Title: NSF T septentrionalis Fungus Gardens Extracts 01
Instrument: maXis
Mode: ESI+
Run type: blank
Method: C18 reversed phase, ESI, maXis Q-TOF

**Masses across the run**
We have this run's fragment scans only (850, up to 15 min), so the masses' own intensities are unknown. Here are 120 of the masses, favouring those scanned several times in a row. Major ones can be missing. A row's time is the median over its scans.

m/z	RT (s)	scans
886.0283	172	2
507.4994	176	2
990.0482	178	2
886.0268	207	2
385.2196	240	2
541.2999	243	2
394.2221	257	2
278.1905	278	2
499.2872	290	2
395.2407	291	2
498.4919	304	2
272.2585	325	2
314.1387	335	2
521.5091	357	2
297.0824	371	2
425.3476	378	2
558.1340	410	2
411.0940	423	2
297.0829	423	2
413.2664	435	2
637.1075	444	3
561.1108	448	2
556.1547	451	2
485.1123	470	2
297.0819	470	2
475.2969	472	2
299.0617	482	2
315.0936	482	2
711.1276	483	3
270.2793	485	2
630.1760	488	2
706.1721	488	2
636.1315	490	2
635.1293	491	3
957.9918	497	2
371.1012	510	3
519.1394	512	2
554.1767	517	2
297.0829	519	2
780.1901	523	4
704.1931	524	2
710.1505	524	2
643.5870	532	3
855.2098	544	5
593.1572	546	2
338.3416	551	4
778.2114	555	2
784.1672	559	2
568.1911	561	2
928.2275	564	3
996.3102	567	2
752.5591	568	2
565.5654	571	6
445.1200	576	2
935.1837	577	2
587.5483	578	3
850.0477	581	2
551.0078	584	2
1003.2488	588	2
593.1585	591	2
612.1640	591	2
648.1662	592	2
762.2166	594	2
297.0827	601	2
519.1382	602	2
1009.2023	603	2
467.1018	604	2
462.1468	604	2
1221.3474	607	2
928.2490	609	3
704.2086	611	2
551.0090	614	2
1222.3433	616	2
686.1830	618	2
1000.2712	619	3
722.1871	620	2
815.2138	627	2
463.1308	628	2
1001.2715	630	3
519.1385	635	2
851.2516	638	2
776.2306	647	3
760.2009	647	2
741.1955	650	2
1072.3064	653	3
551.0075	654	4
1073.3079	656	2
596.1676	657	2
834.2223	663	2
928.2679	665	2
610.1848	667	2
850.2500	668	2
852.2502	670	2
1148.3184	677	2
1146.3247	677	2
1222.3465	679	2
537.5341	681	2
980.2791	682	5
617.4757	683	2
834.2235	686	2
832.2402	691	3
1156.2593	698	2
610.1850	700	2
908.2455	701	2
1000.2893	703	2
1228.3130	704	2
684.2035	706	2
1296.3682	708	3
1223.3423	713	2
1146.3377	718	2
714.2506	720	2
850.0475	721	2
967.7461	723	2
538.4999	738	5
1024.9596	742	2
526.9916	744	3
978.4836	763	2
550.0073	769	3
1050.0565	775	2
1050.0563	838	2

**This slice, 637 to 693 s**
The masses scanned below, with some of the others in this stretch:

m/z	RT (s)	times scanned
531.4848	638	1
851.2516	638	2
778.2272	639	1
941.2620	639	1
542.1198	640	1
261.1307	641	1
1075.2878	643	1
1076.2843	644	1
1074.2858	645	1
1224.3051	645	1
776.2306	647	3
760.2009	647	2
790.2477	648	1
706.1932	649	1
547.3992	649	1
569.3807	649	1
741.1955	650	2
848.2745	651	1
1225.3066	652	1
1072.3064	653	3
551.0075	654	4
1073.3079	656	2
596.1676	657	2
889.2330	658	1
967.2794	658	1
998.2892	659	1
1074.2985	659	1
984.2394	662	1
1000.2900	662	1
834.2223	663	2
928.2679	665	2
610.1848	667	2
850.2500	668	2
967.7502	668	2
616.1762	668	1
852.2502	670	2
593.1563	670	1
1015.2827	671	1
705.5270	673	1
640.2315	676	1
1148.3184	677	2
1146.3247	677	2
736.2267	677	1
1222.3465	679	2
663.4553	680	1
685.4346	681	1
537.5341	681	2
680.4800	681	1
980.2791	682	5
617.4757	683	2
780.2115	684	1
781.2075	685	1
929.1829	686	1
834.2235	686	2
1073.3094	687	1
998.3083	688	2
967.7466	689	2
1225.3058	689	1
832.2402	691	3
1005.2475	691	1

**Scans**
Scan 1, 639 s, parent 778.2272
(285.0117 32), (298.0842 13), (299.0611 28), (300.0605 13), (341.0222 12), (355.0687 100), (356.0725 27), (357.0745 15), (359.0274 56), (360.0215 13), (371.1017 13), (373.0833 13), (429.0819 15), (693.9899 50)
Reads as siloxane background ion. This scan alone may not settle the call. Estimated probability 0.93.

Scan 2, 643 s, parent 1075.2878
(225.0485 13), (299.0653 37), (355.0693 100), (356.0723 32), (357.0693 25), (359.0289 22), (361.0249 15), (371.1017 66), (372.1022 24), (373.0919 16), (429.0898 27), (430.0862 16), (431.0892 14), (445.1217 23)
Reads as siloxane background ion. Estimated probability 0.95.

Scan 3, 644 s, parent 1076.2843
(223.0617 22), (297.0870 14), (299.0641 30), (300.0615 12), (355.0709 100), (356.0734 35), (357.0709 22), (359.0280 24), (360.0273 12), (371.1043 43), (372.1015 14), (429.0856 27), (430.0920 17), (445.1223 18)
Reads as siloxane background ion. Estimated probability 0.95.

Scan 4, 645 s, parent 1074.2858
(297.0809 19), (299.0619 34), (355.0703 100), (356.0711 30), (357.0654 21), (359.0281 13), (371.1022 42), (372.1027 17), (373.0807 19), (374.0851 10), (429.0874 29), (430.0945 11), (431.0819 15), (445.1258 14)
Reads as siloxane background ion. Estimated probability 0.95.

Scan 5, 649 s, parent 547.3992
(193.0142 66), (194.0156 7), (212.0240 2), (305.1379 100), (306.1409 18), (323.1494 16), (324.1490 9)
C33H55O6+; most likely C33H54O6 as [M+H]+. No structure assigned. This scan alone may not settle the call. Estimated probability 0.91.
Peaks: m/z 323.1494 C17H23O6+; m/z 305.1379 C17H21O5+
Chance of each structure for C33H54O6 [M+H]+: 0.39 Tris(2-ethylhexyl)trimellitate, CCCCC(CC)COC(=O)c1ccc(C(=O)OCC(CC)CCCC)c(C(=O)OCC(CC)CCCC)c1; 0.28 trioctyl benzene-1,2,4-tricarboxylate, CCCCCCCCOC(=O)c1ccc(C(=O)OCCCCCCCC)c(C(=O)OCCCCCCCC)c1; 0.03 trioctan-2-yl benzene-1,2,4-tricarboxylate, CCCCCCC(C)OC(=O)c1ccc(C(=O)OC(C)CCCCCC)c(C(=O)OC(C)CCCCCC)c1; 0.30 something else

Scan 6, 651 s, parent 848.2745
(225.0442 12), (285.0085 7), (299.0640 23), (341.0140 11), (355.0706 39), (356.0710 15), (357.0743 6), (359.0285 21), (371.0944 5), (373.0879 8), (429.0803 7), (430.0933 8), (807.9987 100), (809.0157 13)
Reads as siloxane background ion. Estimated probability 0.95.

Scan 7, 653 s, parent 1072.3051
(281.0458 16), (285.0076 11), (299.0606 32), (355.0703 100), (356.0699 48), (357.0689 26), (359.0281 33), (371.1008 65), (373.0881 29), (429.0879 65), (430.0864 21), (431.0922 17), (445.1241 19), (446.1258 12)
Reads as siloxane background ion. Estimated probability 0.95.

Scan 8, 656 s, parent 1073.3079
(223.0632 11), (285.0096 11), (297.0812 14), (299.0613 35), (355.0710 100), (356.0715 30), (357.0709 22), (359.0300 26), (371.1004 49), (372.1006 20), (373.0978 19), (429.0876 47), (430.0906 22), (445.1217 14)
Reads as siloxane background ion. Estimated probability 0.95.

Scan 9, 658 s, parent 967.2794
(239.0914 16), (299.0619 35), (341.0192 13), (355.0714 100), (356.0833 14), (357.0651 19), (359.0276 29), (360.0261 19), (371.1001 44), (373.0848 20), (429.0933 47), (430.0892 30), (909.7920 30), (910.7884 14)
Reads as siloxane background ion. Estimated probability 0.95.

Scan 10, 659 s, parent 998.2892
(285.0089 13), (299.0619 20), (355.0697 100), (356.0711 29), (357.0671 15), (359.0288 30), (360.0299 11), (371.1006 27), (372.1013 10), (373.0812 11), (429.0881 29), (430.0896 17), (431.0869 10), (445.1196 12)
Reads as siloxane background ion. Estimated probability 0.95.

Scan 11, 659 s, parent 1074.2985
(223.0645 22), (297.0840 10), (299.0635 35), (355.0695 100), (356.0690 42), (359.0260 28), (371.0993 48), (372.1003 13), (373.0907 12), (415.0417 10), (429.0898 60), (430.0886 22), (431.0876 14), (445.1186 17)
Reads as siloxane background ion. Estimated probability 0.95.

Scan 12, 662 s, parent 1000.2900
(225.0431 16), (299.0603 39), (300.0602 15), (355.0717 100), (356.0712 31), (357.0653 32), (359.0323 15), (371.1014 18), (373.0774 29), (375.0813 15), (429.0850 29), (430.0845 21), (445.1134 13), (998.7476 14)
Reads as siloxane background ion. This scan alone may not settle the call. Estimated probability 0.93.

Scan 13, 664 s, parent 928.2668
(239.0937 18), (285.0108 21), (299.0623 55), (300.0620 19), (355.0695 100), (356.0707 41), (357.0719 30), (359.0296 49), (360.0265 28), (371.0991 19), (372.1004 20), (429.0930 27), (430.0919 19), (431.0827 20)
Reads as siloxane background ion. Estimated probability 0.95.

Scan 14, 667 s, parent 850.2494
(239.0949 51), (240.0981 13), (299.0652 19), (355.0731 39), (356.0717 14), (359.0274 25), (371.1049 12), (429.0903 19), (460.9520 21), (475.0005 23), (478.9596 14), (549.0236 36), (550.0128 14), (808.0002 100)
Reads as siloxane background ion. This scan alone may not settle the call. Estimated probability 0.93.

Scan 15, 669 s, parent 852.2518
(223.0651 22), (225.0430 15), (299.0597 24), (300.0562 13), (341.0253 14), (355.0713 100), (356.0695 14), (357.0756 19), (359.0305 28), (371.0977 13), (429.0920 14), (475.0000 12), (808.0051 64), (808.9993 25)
Ion formula probably C44H44NaO16+. The selected precursor is its M+1 isotope peak. Estimated probability 0.62.

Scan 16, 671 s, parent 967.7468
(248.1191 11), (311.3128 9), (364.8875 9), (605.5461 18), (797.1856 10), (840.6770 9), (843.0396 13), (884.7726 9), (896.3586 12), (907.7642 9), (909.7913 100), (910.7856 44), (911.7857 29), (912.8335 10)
Ion formula probably C55H104N2O9P+. Some main peaks are unassigned, so the spectrum may be mixed.

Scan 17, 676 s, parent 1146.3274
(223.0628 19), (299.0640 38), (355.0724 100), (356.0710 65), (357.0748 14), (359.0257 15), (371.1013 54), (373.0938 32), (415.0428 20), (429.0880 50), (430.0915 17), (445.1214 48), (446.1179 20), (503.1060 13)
Reads as siloxane background ion. Estimated probability 0.95.

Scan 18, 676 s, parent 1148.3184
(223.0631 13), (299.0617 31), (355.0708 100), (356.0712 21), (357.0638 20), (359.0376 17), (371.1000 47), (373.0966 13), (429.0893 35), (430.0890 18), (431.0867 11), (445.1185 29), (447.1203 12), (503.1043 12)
Reads as siloxane background ion. Estimated probability 0.95.

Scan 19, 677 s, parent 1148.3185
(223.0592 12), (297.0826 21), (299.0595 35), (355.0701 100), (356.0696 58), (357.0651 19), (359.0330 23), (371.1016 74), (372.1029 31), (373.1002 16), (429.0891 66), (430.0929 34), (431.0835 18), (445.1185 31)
Reads as siloxane background ion. Estimated probability 0.95.

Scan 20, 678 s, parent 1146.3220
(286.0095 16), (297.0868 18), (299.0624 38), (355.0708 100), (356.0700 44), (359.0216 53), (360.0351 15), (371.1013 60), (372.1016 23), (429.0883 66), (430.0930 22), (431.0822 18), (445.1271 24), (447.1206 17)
Reads as siloxane background ion. Estimated probability 0.95.

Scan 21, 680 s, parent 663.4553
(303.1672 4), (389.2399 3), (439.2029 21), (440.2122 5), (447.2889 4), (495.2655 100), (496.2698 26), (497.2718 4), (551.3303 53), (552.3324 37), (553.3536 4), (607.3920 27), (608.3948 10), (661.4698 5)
Likely Tris(2,4-di-tert-butylphenyl)phosphate, CC(C)(C)c1ccc(OP(=O)(Oc2ccc(C(C)(C)C)cc2C(C)(C)C)Oc2ccc(C(C)(C)C)cc2C(C)(C)C)c(C(C)(C)C)c1 (C42H63O4P, [M+H]+). Estimated probability 0.82.
Peaks: m/z 607.3920 C38H56O4P+ (C4H8 lost); m/z 551.3303 C34H48O4P+; m/z 495.2655 C30H40O4P+; m/z 439.2029 C26H32O4P+
Chance of each structure for C42H63O4P [M+H]+: 0.82 Tris(2,4-di-tert-butylphenyl)phosphate, CC(C)(C)c1ccc(OP(=O)(Oc2ccc(C(C)(C)C)cc2C(C)(C)C)Oc2ccc(C(C)(C)C)cc2C(C)(C)C)c(C(C)(C)C)c1; 0.18 something else

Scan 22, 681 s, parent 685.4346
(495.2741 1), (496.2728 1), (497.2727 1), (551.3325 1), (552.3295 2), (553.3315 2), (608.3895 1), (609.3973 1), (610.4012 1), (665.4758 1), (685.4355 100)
Appears at about the same time as scan 21, and the two masses fit one molecule, C42H63O4P, as [M+H]+ there and [M+Na]+ here. The ion is then C42H63NaO4P+.

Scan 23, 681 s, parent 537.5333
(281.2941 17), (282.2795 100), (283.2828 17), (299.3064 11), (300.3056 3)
Tentatively N-[2-(hexadecanoylamino)ethyl]hexadecanamide, CCCCCCCCCCCCCCCC(=O)NCCNC(=O)CCCCCCCCCCCCCCC or a related isomer (C34H68N2O2, [M+H]+). Estimated probability 0.68. Class: Fatty Acyls.
Peaks: m/z 299.3064 C18H39N2O+; m/z 282.2795 C18H36NO+; m/z 281.2941 C18H37N2+

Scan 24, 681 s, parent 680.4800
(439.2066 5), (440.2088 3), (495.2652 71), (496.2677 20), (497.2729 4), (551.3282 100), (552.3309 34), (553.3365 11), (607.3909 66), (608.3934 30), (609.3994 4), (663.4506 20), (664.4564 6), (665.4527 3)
Elutes with scan 21, and together they fit one molecule, C42H63O4P, as [M+H]+ there and [M+NH4]+ here. Likely Tris(2,4-di-tert-butylphenyl)phosphate, CC(C)(C)c1ccc(OP(=O)(Oc2ccc(C(C)(C)C)cc2C(C)(C)C)Oc2ccc(C(C)(C)C)cc2C(C)(C)C)c(C(C)(C)C)c1 (C42H63O4P, [M+NH4]+). Estimated probability 0.80. Class: Organic phosphoric acids and derivatives.
Peaks: m/z 663.4506 C42H64O4P+ (NH3 lost); m/z 607.3909 C38H56O4P+ (C4H11N lost); m/z 551.3282 C34H48O4P+; m/z 495.2652 C30H40O4P+
Chance of each structure for C42H63O4P [M+NH4]+: 0.80 Tris(2,4-di-tert-butylphenyl)phosphate, CC(C)(C)c1ccc(OP(=O)(Oc2ccc(C(C)(C)C)cc2C(C)(C)C)Oc2ccc(C(C)(C)C)cc2C(C)(C)C)c(C(C)(C)C)c1; 0.20 something else

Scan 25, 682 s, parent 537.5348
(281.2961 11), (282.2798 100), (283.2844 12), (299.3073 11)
Tentatively N-[2-(hexadecanoylamino)ethyl]hexadecanamide, CCCCCCCCCCCCCCCC(=O)NCCNC(=O)CCCCCCCCCCCCCCC or a related isomer (C34H68N2O2, [M+H]+). Estimated probability 0.68. Class: Fatty Acyls.
Peaks: m/z 282.2798 C18H36NO+; m/z 281.2961 C18H37N2+

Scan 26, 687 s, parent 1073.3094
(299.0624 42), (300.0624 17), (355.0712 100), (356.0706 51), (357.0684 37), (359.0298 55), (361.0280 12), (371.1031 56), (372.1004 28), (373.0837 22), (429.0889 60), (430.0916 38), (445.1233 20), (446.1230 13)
Reads as siloxane background ion. Estimated probability 0.95.

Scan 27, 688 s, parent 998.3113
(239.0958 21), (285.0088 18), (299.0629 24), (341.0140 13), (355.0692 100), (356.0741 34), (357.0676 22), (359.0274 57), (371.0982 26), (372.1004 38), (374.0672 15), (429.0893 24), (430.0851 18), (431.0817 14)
Reads as siloxane background ion. This scan alone may not settle the call. Estimated probability 0.93.

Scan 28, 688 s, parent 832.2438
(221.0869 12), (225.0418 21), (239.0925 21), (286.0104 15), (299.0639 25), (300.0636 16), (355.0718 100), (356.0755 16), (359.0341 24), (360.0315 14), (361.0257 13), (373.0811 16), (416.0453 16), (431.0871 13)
Reads as siloxane background ion. This scan alone may not settle the call. Estimated probability 0.93.

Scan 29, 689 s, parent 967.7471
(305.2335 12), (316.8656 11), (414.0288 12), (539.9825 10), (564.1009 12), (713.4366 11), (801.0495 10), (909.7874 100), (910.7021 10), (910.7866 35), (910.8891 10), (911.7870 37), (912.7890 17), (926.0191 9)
Ion formula probably C55H104N2O9P+. Some main peaks are unassigned, so the spectrum may be mixed.

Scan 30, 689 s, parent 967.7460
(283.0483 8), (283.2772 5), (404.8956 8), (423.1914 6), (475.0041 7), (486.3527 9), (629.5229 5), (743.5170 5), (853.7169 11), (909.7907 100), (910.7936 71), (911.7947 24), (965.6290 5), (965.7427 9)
Ion formula probably C55H104N2O9P+. Some main peaks are unassigned, so the spectrum may be mixed.

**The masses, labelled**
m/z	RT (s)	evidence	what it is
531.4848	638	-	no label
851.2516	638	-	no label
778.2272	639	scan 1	probably a siloxane background ion
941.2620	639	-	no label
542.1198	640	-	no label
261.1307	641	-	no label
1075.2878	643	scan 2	probably a siloxane background ion
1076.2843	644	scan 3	probably a siloxane background ion
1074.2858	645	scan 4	probably a siloxane background ion
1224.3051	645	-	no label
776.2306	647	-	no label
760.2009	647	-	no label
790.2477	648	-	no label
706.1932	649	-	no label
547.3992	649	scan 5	probably C33H54O6 [M+H]+
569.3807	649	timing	probably [M+Na]+ of the molecule that gives 547.3992 (C33H54O6)
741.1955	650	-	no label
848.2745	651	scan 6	probably a siloxane background ion
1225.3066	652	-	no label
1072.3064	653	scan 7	probably a siloxane background ion
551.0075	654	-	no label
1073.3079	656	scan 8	probably a siloxane background ion
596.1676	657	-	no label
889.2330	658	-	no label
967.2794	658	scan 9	probably a siloxane background ion
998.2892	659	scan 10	probably a siloxane background ion
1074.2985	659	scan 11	probably a siloxane background ion
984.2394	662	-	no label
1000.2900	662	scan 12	probably a siloxane background ion
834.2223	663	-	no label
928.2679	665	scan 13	probably a siloxane background ion
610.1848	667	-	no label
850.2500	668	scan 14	probably a siloxane background ion
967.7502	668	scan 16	tentatively C55H104N2O9P+ (the spectrum may be mixed)
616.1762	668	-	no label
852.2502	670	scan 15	perhaps an isotope peak of C44H44NaO16+
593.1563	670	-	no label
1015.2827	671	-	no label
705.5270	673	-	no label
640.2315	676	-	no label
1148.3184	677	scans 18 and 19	probably a siloxane background ion
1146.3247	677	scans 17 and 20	probably a siloxane background ion
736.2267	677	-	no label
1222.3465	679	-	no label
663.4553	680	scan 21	likely Tris(2,4-di-tert-butylphenyl)phosphate, C42H63O4P [M+H]+, usually a lab contaminant
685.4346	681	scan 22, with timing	probably [M+Na]+ of the molecule that gives 663.4553 (likely Tris(2,4-di-tert-butylphenyl)phosphate), usually a lab contaminant
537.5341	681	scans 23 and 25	tentatively N-[2-(hexadecanoylamino)ethyl]hexadecanamide or an isomer, C34H68N2O2 [M+H]+, usually a lab contaminant
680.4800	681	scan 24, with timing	probably [M+NH4]+ of the molecule that gives 663.4553 (likely Tris(2,4-di-tert-butylphenyl)phosphate), usually a lab contaminant
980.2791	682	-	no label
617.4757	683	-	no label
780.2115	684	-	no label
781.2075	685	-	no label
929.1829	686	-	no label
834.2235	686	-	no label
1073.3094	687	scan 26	probably a siloxane background ion
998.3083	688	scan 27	probably a siloxane background ion
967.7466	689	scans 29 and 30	tentatively C55H104N2O9P+ (the spectrum may be mixed)
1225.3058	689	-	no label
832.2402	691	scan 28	probably a siloxane background ion
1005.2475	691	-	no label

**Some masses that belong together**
- At 649 s, 2 masses probably come from one molecule, C33H54O6: 547.3992 [M+H]+ and 569.3807 [M+Na]+.
- At 680 s, 3 masses probably come from one molecule, likely Tris(2,4-di-tert-butylphenyl)phosphate (C42H63O4P), usually a lab contaminant: 663.4553 [M+H]+, 685.4346 [M+Na]+ and 680.4800 [M+NH4]+.